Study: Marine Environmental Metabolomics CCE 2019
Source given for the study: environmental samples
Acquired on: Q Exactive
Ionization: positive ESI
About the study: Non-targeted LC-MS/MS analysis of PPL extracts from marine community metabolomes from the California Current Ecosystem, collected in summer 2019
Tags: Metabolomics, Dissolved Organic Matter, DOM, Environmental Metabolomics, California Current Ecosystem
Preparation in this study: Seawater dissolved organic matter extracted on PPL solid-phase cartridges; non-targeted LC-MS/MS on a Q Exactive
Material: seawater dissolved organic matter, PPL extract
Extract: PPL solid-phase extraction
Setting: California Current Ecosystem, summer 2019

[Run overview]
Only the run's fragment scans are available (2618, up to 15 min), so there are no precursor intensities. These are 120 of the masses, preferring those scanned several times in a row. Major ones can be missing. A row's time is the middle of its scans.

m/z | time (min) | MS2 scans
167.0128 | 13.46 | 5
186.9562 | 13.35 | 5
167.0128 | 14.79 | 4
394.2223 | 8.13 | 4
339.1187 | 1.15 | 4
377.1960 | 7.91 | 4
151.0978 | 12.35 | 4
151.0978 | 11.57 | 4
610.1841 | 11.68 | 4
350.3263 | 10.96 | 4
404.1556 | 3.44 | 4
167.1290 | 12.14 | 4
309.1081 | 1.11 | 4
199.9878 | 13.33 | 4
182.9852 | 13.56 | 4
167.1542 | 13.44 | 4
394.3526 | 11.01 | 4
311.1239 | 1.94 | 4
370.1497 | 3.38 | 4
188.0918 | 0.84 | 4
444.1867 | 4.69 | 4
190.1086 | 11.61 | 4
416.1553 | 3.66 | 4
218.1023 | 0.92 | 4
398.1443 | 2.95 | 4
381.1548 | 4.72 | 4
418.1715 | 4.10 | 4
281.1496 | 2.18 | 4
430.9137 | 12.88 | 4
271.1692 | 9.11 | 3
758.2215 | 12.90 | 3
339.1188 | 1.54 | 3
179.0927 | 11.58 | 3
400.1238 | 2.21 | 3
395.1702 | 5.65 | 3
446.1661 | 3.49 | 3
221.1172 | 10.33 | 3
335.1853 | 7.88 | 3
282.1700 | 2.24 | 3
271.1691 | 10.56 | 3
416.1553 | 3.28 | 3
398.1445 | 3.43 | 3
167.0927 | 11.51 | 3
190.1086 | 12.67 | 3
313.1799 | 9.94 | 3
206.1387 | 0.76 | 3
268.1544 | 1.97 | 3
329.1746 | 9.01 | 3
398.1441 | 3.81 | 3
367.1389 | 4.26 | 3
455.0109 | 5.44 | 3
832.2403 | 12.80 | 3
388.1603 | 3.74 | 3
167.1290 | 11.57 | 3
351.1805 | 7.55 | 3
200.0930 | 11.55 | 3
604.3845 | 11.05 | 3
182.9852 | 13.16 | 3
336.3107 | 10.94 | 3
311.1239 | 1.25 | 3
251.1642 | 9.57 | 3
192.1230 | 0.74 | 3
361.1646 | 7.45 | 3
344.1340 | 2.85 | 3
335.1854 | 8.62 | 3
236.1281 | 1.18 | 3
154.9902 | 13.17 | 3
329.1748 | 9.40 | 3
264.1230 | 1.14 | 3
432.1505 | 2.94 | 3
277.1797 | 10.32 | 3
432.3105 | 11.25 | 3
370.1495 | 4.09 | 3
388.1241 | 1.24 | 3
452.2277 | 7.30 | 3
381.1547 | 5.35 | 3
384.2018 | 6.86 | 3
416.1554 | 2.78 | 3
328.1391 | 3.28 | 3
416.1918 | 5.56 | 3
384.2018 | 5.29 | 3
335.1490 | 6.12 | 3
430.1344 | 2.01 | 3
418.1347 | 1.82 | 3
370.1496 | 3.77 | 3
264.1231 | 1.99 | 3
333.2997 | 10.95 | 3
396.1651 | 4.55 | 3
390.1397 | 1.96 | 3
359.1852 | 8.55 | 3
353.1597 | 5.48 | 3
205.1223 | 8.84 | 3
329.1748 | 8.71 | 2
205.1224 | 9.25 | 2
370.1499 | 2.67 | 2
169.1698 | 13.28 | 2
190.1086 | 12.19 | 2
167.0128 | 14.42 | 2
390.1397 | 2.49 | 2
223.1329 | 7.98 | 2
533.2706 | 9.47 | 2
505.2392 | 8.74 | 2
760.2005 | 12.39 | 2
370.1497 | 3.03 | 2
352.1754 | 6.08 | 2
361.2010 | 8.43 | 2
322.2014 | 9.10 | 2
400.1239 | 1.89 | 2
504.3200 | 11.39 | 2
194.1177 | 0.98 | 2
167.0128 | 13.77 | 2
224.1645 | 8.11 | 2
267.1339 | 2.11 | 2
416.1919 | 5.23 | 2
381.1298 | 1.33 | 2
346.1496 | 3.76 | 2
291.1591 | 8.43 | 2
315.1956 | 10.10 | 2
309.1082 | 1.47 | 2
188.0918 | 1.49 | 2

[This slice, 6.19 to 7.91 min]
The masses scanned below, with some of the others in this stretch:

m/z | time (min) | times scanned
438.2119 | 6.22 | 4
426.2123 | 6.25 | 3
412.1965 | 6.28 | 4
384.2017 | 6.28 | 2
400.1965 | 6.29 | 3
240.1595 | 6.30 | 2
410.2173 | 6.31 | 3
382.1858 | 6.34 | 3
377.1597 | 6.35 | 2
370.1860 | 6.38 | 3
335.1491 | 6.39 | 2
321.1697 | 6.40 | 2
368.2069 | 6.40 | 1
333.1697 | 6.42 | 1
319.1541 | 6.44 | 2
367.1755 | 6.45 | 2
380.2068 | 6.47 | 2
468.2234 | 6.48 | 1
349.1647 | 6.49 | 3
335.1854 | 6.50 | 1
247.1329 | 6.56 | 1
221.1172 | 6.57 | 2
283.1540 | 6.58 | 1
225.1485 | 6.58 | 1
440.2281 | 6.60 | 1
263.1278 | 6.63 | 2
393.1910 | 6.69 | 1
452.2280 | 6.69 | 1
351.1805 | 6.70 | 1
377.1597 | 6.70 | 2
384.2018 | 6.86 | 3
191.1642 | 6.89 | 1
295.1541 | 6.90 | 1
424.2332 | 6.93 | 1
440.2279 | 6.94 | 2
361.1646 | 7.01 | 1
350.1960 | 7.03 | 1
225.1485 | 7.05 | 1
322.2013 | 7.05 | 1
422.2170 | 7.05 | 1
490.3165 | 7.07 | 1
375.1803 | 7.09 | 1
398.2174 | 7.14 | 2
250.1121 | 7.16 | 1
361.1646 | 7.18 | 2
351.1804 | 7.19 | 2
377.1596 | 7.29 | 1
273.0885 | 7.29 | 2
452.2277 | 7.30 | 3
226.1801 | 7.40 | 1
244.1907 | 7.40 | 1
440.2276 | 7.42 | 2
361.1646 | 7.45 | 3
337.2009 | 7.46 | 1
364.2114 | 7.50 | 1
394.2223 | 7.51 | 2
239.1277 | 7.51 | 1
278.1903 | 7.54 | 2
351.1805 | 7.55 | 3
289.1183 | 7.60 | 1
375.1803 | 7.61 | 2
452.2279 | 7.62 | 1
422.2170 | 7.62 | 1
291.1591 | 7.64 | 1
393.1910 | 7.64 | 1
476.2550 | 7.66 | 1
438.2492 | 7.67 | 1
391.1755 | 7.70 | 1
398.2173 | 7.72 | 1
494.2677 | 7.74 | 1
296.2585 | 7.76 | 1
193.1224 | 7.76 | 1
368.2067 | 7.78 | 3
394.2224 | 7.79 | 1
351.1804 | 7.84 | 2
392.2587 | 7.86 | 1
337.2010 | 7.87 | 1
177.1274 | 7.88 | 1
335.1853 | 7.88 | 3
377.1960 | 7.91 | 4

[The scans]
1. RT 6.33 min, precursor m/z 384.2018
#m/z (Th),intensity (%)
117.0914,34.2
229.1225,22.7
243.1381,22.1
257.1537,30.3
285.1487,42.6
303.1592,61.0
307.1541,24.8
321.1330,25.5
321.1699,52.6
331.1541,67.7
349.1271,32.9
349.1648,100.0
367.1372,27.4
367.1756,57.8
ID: C19H30NO7+; most likely C19H26O7 as [M+NH4]+. No structure assigned.
Peak assignments:
117.0914 C6H13O2+
243.1381 C16H19O2+
257.1537 C17H21O2+
285.1487 C18H21O3+
303.1592 C18H23O4+
307.1541 C17H23O5+ (C2H7NO2 lost)
321.1699 C18H25O5+ (CH5NO2 lost)
331.1541 C19H23O5+ (2 H2O + NH3 lost)
349.1648 C19H25O6+ (H2O + NH3 lost)
367.1756 C19H27O7+ (NH3 lost)

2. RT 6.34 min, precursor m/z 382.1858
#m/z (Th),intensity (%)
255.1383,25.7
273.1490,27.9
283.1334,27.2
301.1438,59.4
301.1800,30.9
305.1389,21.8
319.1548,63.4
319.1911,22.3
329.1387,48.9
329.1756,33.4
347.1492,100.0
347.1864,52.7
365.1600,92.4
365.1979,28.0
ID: C19H28NO7+; most likely C19H24O7 as [M+NH4]+. No structure assigned.
Peak assignments:
255.1383 C17H19O2+
273.1490 C17H21O3+ (C2H7NO4 lost)
283.1334 C18H19O3+
301.1438 C18H21O4+
305.1389 C17H21O5+ (C2H7NO2 lost)
319.1548 C18H23O5+ (CH5NO2 lost)
329.1387 C19H21O5+ (2 H2O + NH3 lost)
347.1492 C19H23O6+ (H2O + NH3 lost)
365.1600 C19H25O7+ (NH3 lost)

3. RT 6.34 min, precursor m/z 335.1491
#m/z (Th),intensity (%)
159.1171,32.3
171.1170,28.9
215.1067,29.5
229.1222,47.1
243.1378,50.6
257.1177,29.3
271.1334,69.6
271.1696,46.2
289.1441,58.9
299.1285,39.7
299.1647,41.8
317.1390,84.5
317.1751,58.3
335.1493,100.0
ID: Ion formula C18H23O6+; adduct and structure open.
Peak assignments:
159.1171 C12H15+ (C6H8O6 lost)
171.1170 C13H15+ (C5H8O6 lost)
215.1067 C14H15O2+ (C4H8O4 lost)
229.1222 C15H17O2+ (C3H6O4 lost)
243.1378 C16H19O2+ (C2H4O4 lost)
257.1177 C16H17O3+ (C2H6O3 lost)
271.1334 C17H19O3+ (CH2O2 + H2O lost)
289.1441 C17H21O4+ (CH2O2 lost)
299.1285 C18H19O4+ (2 H2O lost)
317.1390 C18H21O5+ (H2O lost)
335.1493 precursor

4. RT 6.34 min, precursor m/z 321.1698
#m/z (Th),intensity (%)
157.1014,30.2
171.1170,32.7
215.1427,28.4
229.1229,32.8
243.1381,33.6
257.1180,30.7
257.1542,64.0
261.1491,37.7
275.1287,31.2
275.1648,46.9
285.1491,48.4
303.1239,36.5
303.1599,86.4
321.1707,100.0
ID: Ion formula C18H25O5+; adduct and structure open.
Peak assignments:
157.1014 C12H13+ (C6H12O5 lost)
171.1170 C13H15+ (C5H10O5 lost)
229.1229 C15H17O2+ (C3H8O3 lost)
243.1381 C16H19O2+ (C2H6O3 lost)
257.1180 C16H17O3+
257.1542 C17H21O2+ (CH2O2 + H2O lost)
261.1491 C16H21O3+ (C2H4O2 lost)
275.1287 C16H19O4+ (C2H6O lost)
275.1648 C17H23O3+ (CH2O2 lost)
285.1491 C18H21O3+ (2 H2O lost)
303.1599 C18H23O4+ (H2O lost)
321.1707 precursor

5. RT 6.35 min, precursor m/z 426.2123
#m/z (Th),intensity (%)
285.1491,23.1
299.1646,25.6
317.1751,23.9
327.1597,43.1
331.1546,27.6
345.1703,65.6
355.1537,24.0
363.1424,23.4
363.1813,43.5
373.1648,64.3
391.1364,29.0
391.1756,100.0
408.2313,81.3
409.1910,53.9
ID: C21H32NO8+; most likely C21H28O8 as [M+NH4]+. No structure assigned.
Peak assignments:
285.1491 C18H21O3+
299.1646 C19H23O3+
317.1751 C19H25O4+ (C2H7NO4 lost)
327.1597 C20H23O4+
331.1546 C19H23O5+
345.1703 C20H25O5+
363.1813 C20H27O6+ (CH5NO2 lost)
373.1648 C21H25O6+ (2 H2O + NH3 lost)
391.1756 C21H27O7+ (H2O + NH3 lost)

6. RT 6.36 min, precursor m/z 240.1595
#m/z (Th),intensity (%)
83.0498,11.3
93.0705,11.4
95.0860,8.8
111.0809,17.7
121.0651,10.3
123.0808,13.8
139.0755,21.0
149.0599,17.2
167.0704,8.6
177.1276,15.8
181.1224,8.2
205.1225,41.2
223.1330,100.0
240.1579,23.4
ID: Ion formula C13H22NO3+; adduct and structure open.
Peak assignments:
83.0498 C5H7O+ (C8H15NO2 lost)
93.0705 C7H9+ (C6H13NO3 lost)
95.0860 C7H11+ (C6H11NO3 lost)
111.0809 C7H11O+ (C6H11NO2 lost)
121.0651 C8H9O+ (C5H13NO2 lost)
123.0808 C8H11O+ (C5H11NO2 lost)
139.0755 C8H11O2+ (C5H11NO lost)
167.0704 C9H11O3+ (C4H11N lost)
177.1276 C12H17O+ (CH5NO2 lost)
181.1224 C11H17O2+ (C2H5NO lost)
205.1225 C13H17O2+ (H2O + NH3 lost)
223.1330 C13H19O3+ (NH3 lost)
240.1579 precursor

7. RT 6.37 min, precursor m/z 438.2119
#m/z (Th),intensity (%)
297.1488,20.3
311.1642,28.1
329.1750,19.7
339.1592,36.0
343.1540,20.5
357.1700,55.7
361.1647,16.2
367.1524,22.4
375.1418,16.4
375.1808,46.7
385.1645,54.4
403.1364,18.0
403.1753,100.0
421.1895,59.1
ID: C22H32NO8+; most likely C22H28O8 as [M+NH4]+. No structure assigned.
Peak assignments:
297.1488 C19H21O3+
311.1642 C20H23O3+
329.1750 C20H25O4+ (C2H7NO4 lost)
339.1592 C21H23O4+
357.1700 C21H25O5+
361.1647 C20H25O6+ (C2H7NO2 lost)
375.1808 C21H27O6+ (CH5NO2 lost)
403.1753 C22H27O7+ (H2O + NH3 lost)

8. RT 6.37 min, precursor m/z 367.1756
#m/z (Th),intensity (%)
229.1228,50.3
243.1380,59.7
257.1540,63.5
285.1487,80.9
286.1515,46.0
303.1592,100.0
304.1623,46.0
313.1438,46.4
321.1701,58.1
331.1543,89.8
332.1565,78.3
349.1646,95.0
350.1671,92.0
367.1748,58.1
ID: C19H27O7+; most likely C19H26O7 as [M+H]+. No structure assigned.
Peak assignments:
229.1228 C15H17O2+ (C4H10O5 lost)
243.1380 C16H19O2+ (C3H8O5 lost)
257.1540 C17H21O2+ (C2H6O5 lost)
285.1487 C18H21O3+
303.1592 C18H23O4+ (CH2O2 + H2O lost)
313.1438 C19H21O4+ (3 H2O lost)
321.1701 C18H25O5+ (CH2O2 lost)
331.1543 C19H23O5+ (2 H2O lost)
349.1646 C19H25O6+ (H2O lost)
367.1748 precursor

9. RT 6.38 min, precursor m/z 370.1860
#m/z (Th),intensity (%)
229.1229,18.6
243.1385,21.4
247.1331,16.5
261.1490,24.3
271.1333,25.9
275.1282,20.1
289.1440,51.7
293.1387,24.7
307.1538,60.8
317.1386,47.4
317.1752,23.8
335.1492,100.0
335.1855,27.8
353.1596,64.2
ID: C18H28NO7+; most likely C18H24O7 as [M+NH4]+. No structure assigned.
Peak assignments:
229.1229 C15H17O2+
243.1385 C16H19O2+
247.1331 C15H19O3+ (C3H9NO4 lost)
261.1490 C16H21O3+ (C2H7NO4 lost)
271.1333 C17H19O3+
275.1282 C16H19O4+
289.1440 C17H21O4+
293.1387 C16H21O5+ (C2H7NO2 lost)
317.1386 C18H21O5+ (2 H2O + NH3 lost)
335.1492 C18H23O6+ (H2O + NH3 lost)
353.1596 C18H25O7+ (NH3 lost)

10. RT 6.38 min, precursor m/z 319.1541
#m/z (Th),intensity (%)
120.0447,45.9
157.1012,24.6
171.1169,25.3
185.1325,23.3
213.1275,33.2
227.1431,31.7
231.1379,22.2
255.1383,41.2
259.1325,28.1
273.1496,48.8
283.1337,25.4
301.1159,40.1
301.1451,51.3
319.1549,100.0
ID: Ion formula C18H23O5+; adduct and structure open.
Chance of each structure for C18H22O5 [M+H]+:
Eurycolactone D, CC1CC(=O)C2(C)C1=CC(=O)C1(C)C3C(=O)OC(C3C)C(O)C21 10%
something else 90%
Peak assignments:
157.1012 C12H13+ (C6H10O5 lost)
171.1169 C13H15+ (C5H8O5 lost)
185.1325 C14H17+ (C4H6O5 lost)
213.1275 C15H17O+ (C3H6O4 lost)
227.1431 C16H19O+ (C2H4O4 lost)
231.1379 C15H19O2+ (C3H4O3 lost)
255.1383 C17H19O2+ (CH2O2 + H2O lost)
273.1496 C17H21O3+ (CH2O2 lost)
283.1337 C18H19O3+ (2 H2O lost)
301.1451 C18H21O4+ (H2O lost)
319.1549 precursor

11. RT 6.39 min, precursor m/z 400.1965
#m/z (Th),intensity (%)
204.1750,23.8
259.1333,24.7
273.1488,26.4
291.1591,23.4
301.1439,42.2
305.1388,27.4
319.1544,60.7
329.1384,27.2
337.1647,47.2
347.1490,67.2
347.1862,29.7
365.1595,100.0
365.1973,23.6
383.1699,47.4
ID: Ion formula C19H30NO8+; adduct and structure open.
Peak assignments:
204.1750 C14H22N+ (C5H8O8 lost)
259.1333 C16H19O3+
273.1488 C17H21O3+
291.1591 C17H23O4+ (C2H7NO4 lost)
301.1439 C18H21O4+
305.1388 C17H21O5+
319.1544 C18H23O5+
337.1647 C18H25O6+ (CH5NO2 lost)
347.1490 C19H23O6+ (2 H2O + NH3 lost)
365.1595 C19H25O7+ (H2O + NH3 lost)

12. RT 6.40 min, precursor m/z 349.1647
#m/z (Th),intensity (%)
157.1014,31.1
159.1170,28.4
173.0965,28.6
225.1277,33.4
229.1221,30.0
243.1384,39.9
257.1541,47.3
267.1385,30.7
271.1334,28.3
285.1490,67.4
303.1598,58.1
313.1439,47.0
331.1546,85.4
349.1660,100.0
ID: Ion formula C19H25O6+; adduct and structure open.
Peak assignments:
157.1014 C12H13+ (C7H12O6 lost)
159.1170 C12H15+ (C7H10O6 lost)
225.1277 C16H17O+ (C3H8O5 lost)
229.1221 C15H17O2+ (C4H8O4 lost)
243.1384 C16H19O2+ (C3H6O4 lost)
257.1541 C17H21O2+ (C2H4O4 lost)
267.1385 C18H19O2+
271.1334 C17H19O3+ (C2H6O3 lost)
285.1490 C18H21O3+ (CH2O2 + H2O lost)
303.1598 C18H23O4+ (CH2O2 lost)
313.1439 C19H21O4+ (2 H2O lost)
331.1546 C19H23O5+ (H2O lost)
349.1660 precursor

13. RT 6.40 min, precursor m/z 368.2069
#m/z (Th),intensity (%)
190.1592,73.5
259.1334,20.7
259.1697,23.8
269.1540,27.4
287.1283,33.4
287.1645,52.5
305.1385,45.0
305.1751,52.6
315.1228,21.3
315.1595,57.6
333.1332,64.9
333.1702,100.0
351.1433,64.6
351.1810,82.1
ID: Ion formula C19H30NO6+; adduct and structure open.
Peak assignments:
190.1592 C13H20N+ (C6H10O6 lost)
259.1334 C16H19O3+
259.1697 C17H23O2+ (C2H7NO4 lost)
269.1540 C18H21O2+
287.1283 C17H19O4+
287.1645 C18H23O3+
305.1385 C17H21O5+
305.1751 C18H25O4+ (CH5NO2 lost)
315.1595 C19H23O4+ (2 H2O + NH3 lost)
333.1702 C19H25O5+ (H2O + NH3 lost)
351.1810 C19H27O6+ (NH3 lost)

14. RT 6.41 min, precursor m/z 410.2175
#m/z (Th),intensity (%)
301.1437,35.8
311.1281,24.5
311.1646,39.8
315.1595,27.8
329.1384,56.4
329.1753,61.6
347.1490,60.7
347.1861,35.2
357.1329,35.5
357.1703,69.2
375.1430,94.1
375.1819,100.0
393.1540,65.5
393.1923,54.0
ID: C21H32NO7+; most likely C21H28O7 as [M+NH4]+. No structure assigned.
Peak assignments:
301.1437 C18H21O4+
311.1281 C19H19O4+
311.1646 C20H23O3+
315.1595 C19H23O4+
329.1753 C20H25O4+
347.1490 C19H23O6+
347.1861 C20H27O5+ (CH5NO2 lost)
357.1703 C21H25O5+ (2 H2O + NH3 lost)
375.1819 C21H27O6+ (H2O + NH3 lost)
393.1923 C21H29O7+ (NH3 lost)

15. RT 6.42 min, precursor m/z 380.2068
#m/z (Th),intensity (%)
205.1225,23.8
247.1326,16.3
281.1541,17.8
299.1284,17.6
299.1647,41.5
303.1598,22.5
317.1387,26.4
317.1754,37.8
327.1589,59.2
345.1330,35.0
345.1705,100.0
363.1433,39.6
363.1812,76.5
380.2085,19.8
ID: C20H30NO6+; most likely C20H26O6 as [M+NH4]+. No structure assigned.
Peak assignments:
205.1225 C13H17O2+ (C7H13NO4 lost)
281.1541 C19H21O2+
299.1284 C18H19O4+
299.1647 C19H23O3+
303.1598 C18H23O4+ (C2H7NO2 lost)
317.1387 C18H21O5+
317.1754 C19H25O4+ (CH5NO2 lost)
345.1705 C20H25O5+ (H2O + NH3 lost)
363.1812 C20H27O6+ (NH3 lost)
380.2085 precursor

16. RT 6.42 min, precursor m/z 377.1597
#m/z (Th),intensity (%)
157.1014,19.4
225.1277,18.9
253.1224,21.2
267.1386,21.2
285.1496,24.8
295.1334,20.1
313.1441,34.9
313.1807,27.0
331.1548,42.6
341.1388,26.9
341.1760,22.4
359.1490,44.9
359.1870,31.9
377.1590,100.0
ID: Ion formula C20H25O7+; adduct and structure open.
Peak assignments:
157.1014 C12H13+
225.1277 C16H17O+ (C4H8O6 lost)
253.1224 C17H17O2+ (C3H8O5 lost)
267.1386 C18H19O2+ (C2H6O5 lost)
285.1496 C18H21O3+ (C2H4O4 lost)
295.1334 C19H19O3+
313.1441 C19H21O4+ (CH2O2 + H2O lost)
331.1548 C19H23O5+ (CH2O2 lost)
341.1388 C20H21O5+ (2 H2O lost)
359.1490 C20H23O6+ (H2O lost)
377.1590 precursor

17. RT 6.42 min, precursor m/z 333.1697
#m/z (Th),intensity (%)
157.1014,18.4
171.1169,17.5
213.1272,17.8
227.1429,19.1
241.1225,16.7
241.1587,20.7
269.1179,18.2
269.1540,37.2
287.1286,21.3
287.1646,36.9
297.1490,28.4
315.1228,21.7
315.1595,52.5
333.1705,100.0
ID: Ion formula C19H25O5+; adduct and structure open.
Peak assignments:
157.1014 C12H13+ (C7H12O5 lost)
171.1169 C13H15+ (C6H10O5 lost)
213.1272 C15H17O+ (C4H8O4 lost)
227.1429 C16H19O+ (C3H6O4 lost)
241.1225 C16H17O2+ (C3H8O3 lost)
241.1587 C17H21O+ (C2H4O4 lost)
269.1179 C17H17O3+
269.1540 C18H21O2+ (CH2O2 + H2O lost)
287.1286 C17H19O4+ (C2H6O lost)
287.1646 C18H23O3+ (CH2O2 lost)
297.1490 C19H21O3+ (2 H2O lost)
315.1595 C19H23O4+ (H2O lost)
333.1705 precursor

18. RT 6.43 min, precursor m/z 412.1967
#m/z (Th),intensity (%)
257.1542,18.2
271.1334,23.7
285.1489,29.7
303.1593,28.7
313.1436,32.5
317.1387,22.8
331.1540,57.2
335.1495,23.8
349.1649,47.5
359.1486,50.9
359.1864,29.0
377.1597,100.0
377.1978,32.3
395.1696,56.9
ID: C20H30NO8+; most likely C20H26O8 as [M+NH4]+. No structure assigned.
Peak assignments:
257.1542 C17H21O2+ (C3H9NO6 lost)
271.1334 C17H19O3+
285.1489 C18H21O3+
303.1593 C18H23O4+ (C2H7NO4 lost)
313.1436 C19H21O4+
317.1387 C18H21O5+
335.1495 C18H23O6+ (C2H7NO2 lost)
349.1649 C19H25O6+ (CH5NO2 lost)
377.1597 C20H25O7+ (H2O + NH3 lost)

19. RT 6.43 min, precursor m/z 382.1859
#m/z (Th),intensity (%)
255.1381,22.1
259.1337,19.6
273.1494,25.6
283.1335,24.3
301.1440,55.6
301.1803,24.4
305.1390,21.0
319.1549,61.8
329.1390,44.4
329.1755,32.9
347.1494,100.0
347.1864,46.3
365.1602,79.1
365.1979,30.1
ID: C19H28NO7+; most likely C19H24O7 as [M+NH4]+. No structure assigned.
Peak assignments:
255.1381 C17H19O2+
259.1337 C16H19O3+ (C3H9NO4 lost)
273.1494 C17H21O3+ (C2H7NO4 lost)
283.1335 C18H19O3+
301.1440 C18H21O4+
305.1390 C17H21O5+ (C2H7NO2 lost)
319.1549 C18H23O5+ (CH5NO2 lost)
329.1390 C19H21O5+ (2 H2O + NH3 lost)
347.1494 C19H23O6+ (H2O + NH3 lost)
365.1602 C19H25O7+ (NH3 lost)

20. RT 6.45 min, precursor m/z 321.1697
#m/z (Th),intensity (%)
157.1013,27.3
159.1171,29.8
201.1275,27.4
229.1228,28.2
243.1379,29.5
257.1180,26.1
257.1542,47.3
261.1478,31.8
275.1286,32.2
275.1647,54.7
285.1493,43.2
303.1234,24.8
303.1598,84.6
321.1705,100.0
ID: C18H25O5+; most likely C18H24O5 as [M+H]+. No structure assigned.
Peak assignments:
157.1013 C12H13+ (C6H12O5 lost)
159.1171 C12H15+ (C6H10O5 lost)
201.1275 C14H17O+ (C4H8O4 lost)
229.1228 C15H17O2+ (C3H8O3 lost)
243.1379 C16H19O2+ (C2H6O3 lost)
257.1180 C16H17O3+
257.1542 C17H21O2+ (CH2O2 + H2O lost)
275.1286 C16H19O4+ (C2H6O lost)
275.1647 C17H23O3+ (CH2O2 lost)
285.1493 C18H21O3+ (2 H2O lost)
303.1598 C18H23O4+ (H2O lost)
321.1705 precursor

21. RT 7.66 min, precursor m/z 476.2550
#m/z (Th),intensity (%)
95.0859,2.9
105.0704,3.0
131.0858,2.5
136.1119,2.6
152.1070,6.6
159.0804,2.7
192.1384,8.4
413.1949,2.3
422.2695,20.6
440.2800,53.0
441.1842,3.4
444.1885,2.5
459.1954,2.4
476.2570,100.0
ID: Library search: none. No confident formula. Neutral losses: HCl to 440.2800. Low-mass fragments fit 152.1070 C9H14NO+, 105.0704 C8H9+, 95.0859 C7H11+.

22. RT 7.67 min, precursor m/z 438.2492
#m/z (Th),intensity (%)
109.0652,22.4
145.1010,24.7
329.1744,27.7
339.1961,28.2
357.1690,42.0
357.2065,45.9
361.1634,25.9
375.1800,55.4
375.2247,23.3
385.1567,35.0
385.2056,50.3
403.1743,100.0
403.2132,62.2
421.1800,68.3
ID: C23H36NO7+; most likely C23H32O7 as [M+NH4]+. No structure assigned.
Peak assignments:
109.0652 C7H9O+
339.1961 C22H27O3+
357.2065 C22H29O4+
403.2132 C23H31O6+ (H2O + NH3 lost)

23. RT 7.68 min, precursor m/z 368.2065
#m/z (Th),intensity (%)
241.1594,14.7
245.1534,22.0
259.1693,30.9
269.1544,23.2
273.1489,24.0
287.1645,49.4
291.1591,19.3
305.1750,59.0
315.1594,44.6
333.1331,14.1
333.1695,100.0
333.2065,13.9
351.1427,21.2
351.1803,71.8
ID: C19H30NO6+; most likely C19H26O6 as [M+NH4]+. No structure assigned.
Peak assignments:
241.1594 C17H21O+
259.1693 C17H23O2+ (C2H7NO4 lost)
269.1544 C18H21O2+
273.1489 C17H21O3+
287.1645 C18H23O3+
305.1750 C18H25O4+ (CH5NO2 lost)
315.1594 C19H23O4+ (2 H2O + NH3 lost)
351.1803 C19H27O6+ (NH3 lost)

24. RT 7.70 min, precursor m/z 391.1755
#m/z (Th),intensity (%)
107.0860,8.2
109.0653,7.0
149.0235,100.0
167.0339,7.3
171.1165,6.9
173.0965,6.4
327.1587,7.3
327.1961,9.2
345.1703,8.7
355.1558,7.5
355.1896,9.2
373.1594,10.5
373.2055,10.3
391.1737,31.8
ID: C21H27O7+; most likely C21H26O7 as [M+H]+. No structure assigned.
Peak assignments:
107.0860 C8H11+
109.0653 C7H9O+
149.0235 C8H5O3+
167.0339 C8H7O4+
171.1165 C13H15+
345.1703 C20H25O5+ (CH2O2 lost)
355.1558 C21H23O5+ (2 H2O lost)
391.1737 precursor

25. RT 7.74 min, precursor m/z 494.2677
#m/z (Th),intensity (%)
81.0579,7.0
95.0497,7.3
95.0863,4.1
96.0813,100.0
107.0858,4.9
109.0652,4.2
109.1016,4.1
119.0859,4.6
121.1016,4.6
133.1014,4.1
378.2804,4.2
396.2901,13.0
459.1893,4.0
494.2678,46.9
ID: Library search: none. No confident formula. Low-mass fragments fit 96.0813 C6H10N+, 95.0497 C6H7O+.

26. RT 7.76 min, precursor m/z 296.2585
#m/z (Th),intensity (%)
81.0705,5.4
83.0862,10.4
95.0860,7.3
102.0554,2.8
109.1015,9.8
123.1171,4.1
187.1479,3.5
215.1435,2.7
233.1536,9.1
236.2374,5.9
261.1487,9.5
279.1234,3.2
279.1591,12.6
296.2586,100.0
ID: Ion formula probably C18H34NO2+. A better scan would help confirm this.
Peak assignments:
81.0705 C6H9+
83.0862 C6H11+
95.0860 C7H11+
102.0554 C4H8NO2+ (C14H26 lost)
109.1015 C8H13+ (C10H21NO2 lost)
123.1171 C9H15+ (C9H19NO2 lost)
236.2374 C16H30N+ (C2H4O2 lost)
296.2586 precursor

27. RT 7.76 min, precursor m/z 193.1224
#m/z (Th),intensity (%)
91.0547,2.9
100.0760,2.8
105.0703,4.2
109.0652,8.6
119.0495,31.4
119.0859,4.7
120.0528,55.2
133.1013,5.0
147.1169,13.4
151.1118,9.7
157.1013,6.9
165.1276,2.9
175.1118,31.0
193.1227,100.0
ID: Ion formula C12H17O2+; adduct and structure open.
Peak assignments:
91.0547 C7H7+ (C5H10O2 lost)
105.0703 C8H9+ (C4H8O2 lost)
109.0652 C7H9O+ (C5H8O lost)
119.0495 C8H7O+ (C4H10O lost)
119.0859 C9H11+ (C3H6O2 lost)
147.1169 C11H15+ (CH2O2 lost)
151.1118 C10H15O+ (C2H2O lost)
157.1013 C12H13+ (2 H2O lost)
165.1276 C11H17O+ (CO lost)
175.1118 C12H15O+ (H2O lost)
193.1227 precursor

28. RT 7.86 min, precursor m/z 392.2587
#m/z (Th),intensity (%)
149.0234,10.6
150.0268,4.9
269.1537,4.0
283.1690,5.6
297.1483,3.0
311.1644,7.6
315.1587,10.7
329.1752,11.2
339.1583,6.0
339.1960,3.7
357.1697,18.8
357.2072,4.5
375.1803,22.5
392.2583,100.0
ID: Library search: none. No confident formula. Low-mass fragments fit 149.0234 C8H5O3+. Commonly read as 149.0234 (phthalate), though other structures fit.

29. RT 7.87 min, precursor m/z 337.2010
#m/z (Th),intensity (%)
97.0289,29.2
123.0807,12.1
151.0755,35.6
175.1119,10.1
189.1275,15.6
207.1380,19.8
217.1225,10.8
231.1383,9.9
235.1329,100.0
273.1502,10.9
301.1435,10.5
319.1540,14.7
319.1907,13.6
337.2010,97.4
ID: C19H29O5+; most likely C19H28O5 as [M+H]+. No structure assigned.
Peak assignments:
97.0289 C5H5O2+
123.0807 C8H11O+
151.0755 C9H11O2+ (C10H18O3 lost)
175.1119 C12H15O+ (C7H14O4 lost)
189.1275 C13H17O+ (C6H12O4 lost)
207.1380 C13H19O2+ (C6H10O3 lost)
217.1225 C14H17O2+ (C5H12O3 lost)
231.1383 C15H19O2+ (C4H10O3 lost)
235.1329 C14H19O3+ (C5H10O2 lost)
273.1502 C17H21O3+
319.1907 C19H27O4+ (H2O lost)
337.2010 precursor

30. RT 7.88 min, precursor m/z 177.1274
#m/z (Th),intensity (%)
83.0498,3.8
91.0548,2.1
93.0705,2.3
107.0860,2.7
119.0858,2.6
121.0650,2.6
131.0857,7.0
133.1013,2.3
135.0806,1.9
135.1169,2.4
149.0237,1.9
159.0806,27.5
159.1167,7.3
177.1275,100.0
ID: Ion formula C12H17O+; adduct and structure open.

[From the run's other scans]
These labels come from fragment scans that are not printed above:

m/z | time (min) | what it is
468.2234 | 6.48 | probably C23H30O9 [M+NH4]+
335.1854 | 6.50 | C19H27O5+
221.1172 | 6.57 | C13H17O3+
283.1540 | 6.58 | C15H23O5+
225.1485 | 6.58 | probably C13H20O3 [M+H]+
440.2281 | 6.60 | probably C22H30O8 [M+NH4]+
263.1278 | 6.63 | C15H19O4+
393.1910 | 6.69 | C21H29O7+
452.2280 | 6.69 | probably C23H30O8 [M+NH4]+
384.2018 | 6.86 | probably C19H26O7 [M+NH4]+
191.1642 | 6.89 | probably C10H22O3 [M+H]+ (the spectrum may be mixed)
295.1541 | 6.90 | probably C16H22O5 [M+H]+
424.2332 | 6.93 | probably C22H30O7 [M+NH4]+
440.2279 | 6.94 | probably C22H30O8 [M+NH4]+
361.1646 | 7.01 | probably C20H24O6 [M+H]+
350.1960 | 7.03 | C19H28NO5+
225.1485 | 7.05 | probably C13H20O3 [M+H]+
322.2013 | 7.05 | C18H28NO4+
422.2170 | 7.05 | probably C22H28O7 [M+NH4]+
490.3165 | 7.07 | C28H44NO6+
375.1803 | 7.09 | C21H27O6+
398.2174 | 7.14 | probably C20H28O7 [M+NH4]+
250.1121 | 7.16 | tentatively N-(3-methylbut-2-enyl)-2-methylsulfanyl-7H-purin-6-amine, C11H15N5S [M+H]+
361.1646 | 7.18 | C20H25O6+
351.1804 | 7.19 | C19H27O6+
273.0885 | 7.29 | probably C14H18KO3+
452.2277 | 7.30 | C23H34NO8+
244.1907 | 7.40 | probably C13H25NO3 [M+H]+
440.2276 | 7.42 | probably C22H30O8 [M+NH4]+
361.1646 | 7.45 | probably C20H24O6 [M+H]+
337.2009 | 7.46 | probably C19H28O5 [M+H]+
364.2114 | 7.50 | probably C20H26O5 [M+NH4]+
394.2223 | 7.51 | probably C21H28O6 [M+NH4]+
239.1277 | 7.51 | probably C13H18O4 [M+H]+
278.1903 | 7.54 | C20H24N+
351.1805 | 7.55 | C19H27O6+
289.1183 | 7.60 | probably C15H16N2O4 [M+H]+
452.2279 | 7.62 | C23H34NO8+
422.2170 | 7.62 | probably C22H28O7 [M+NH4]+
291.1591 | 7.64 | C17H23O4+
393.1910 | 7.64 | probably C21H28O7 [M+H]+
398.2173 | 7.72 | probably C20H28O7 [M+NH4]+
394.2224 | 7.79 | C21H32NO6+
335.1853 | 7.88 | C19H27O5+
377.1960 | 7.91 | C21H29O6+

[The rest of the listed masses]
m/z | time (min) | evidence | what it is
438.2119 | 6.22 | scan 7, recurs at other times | probably C22H28O8 [M+NH4]+ (perhaps background, or a peak's tail)
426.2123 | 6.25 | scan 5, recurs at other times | probably C21H28O8 [M+NH4]+ (perhaps background, or a peak's tail)
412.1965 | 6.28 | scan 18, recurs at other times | probably C20H26O8 [M+NH4]+ (perhaps background, or a peak's tail)
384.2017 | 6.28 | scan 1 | probably C19H26O7 [M+NH4]+
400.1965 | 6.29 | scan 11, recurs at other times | C19H30NO8+ (perhaps background, or a peak's tail)
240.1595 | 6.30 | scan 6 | C13H22NO3+
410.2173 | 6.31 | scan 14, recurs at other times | probably C21H28O7 [M+NH4]+ (perhaps background, or a peak's tail)
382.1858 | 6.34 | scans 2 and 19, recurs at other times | probably C19H24O7 [M+NH4]+ (perhaps background, or a peak's tail)
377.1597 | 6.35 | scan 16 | C20H25O7+
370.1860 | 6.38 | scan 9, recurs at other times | probably C18H24O7 [M+NH4]+ (perhaps background, or a peak's tail)
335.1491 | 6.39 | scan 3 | C18H23O6+
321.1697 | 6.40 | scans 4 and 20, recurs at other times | probably C18H24O5 [M+H]+ (perhaps background, or a peak's tail)
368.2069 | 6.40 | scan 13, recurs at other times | C19H30NO6+ (perhaps background, or a peak's tail)
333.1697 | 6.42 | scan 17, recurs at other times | C19H25O5+ (perhaps background, or a peak's tail)
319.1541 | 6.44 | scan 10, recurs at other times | C18H23O5+ (perhaps background, or a peak's tail)
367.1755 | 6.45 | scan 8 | probably C19H26O7 [M+H]+
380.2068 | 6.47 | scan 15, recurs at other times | probably C20H26O6 [M+NH4]+ (perhaps background, or a peak's tail)
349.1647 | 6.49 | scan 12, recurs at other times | C19H25O6+ (perhaps background, or a peak's tail)
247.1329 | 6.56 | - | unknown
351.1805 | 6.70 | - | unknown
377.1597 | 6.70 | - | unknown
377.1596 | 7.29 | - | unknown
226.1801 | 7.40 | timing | probably [M+H-H2O]+ of the molecule that gives 244.1907 (C13H25NO3)
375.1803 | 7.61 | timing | probably [M+H-H2O]+ of the molecule that gives 393.1910 (C21H28O7)
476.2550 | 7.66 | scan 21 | unknown
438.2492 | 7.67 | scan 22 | probably C23H32O7 [M+NH4]+
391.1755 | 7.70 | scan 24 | probably C21H26O7 [M+H]+
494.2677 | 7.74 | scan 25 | unknown
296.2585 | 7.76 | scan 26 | tentatively C18H34NO2+
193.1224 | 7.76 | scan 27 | C12H17O2+
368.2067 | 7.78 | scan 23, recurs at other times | probably C19H26O6 [M+NH4]+ (perhaps background, or a peak's tail)
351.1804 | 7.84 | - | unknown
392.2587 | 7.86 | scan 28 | unknown
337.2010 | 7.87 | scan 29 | probably C19H28O5 [M+H]+
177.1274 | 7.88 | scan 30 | probably C12H17O+

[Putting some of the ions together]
- At 7.40 min, 2 masses probably come from one molecule, C13H25NO3: 244.1907 [M+H]+ and 226.1801 [M+H-H2O]+.
- At 7.64 min, 2 masses probably come from one molecule, C21H28O7: 393.1910 [M+H]+ and 375.1803 [M+H-H2O]+.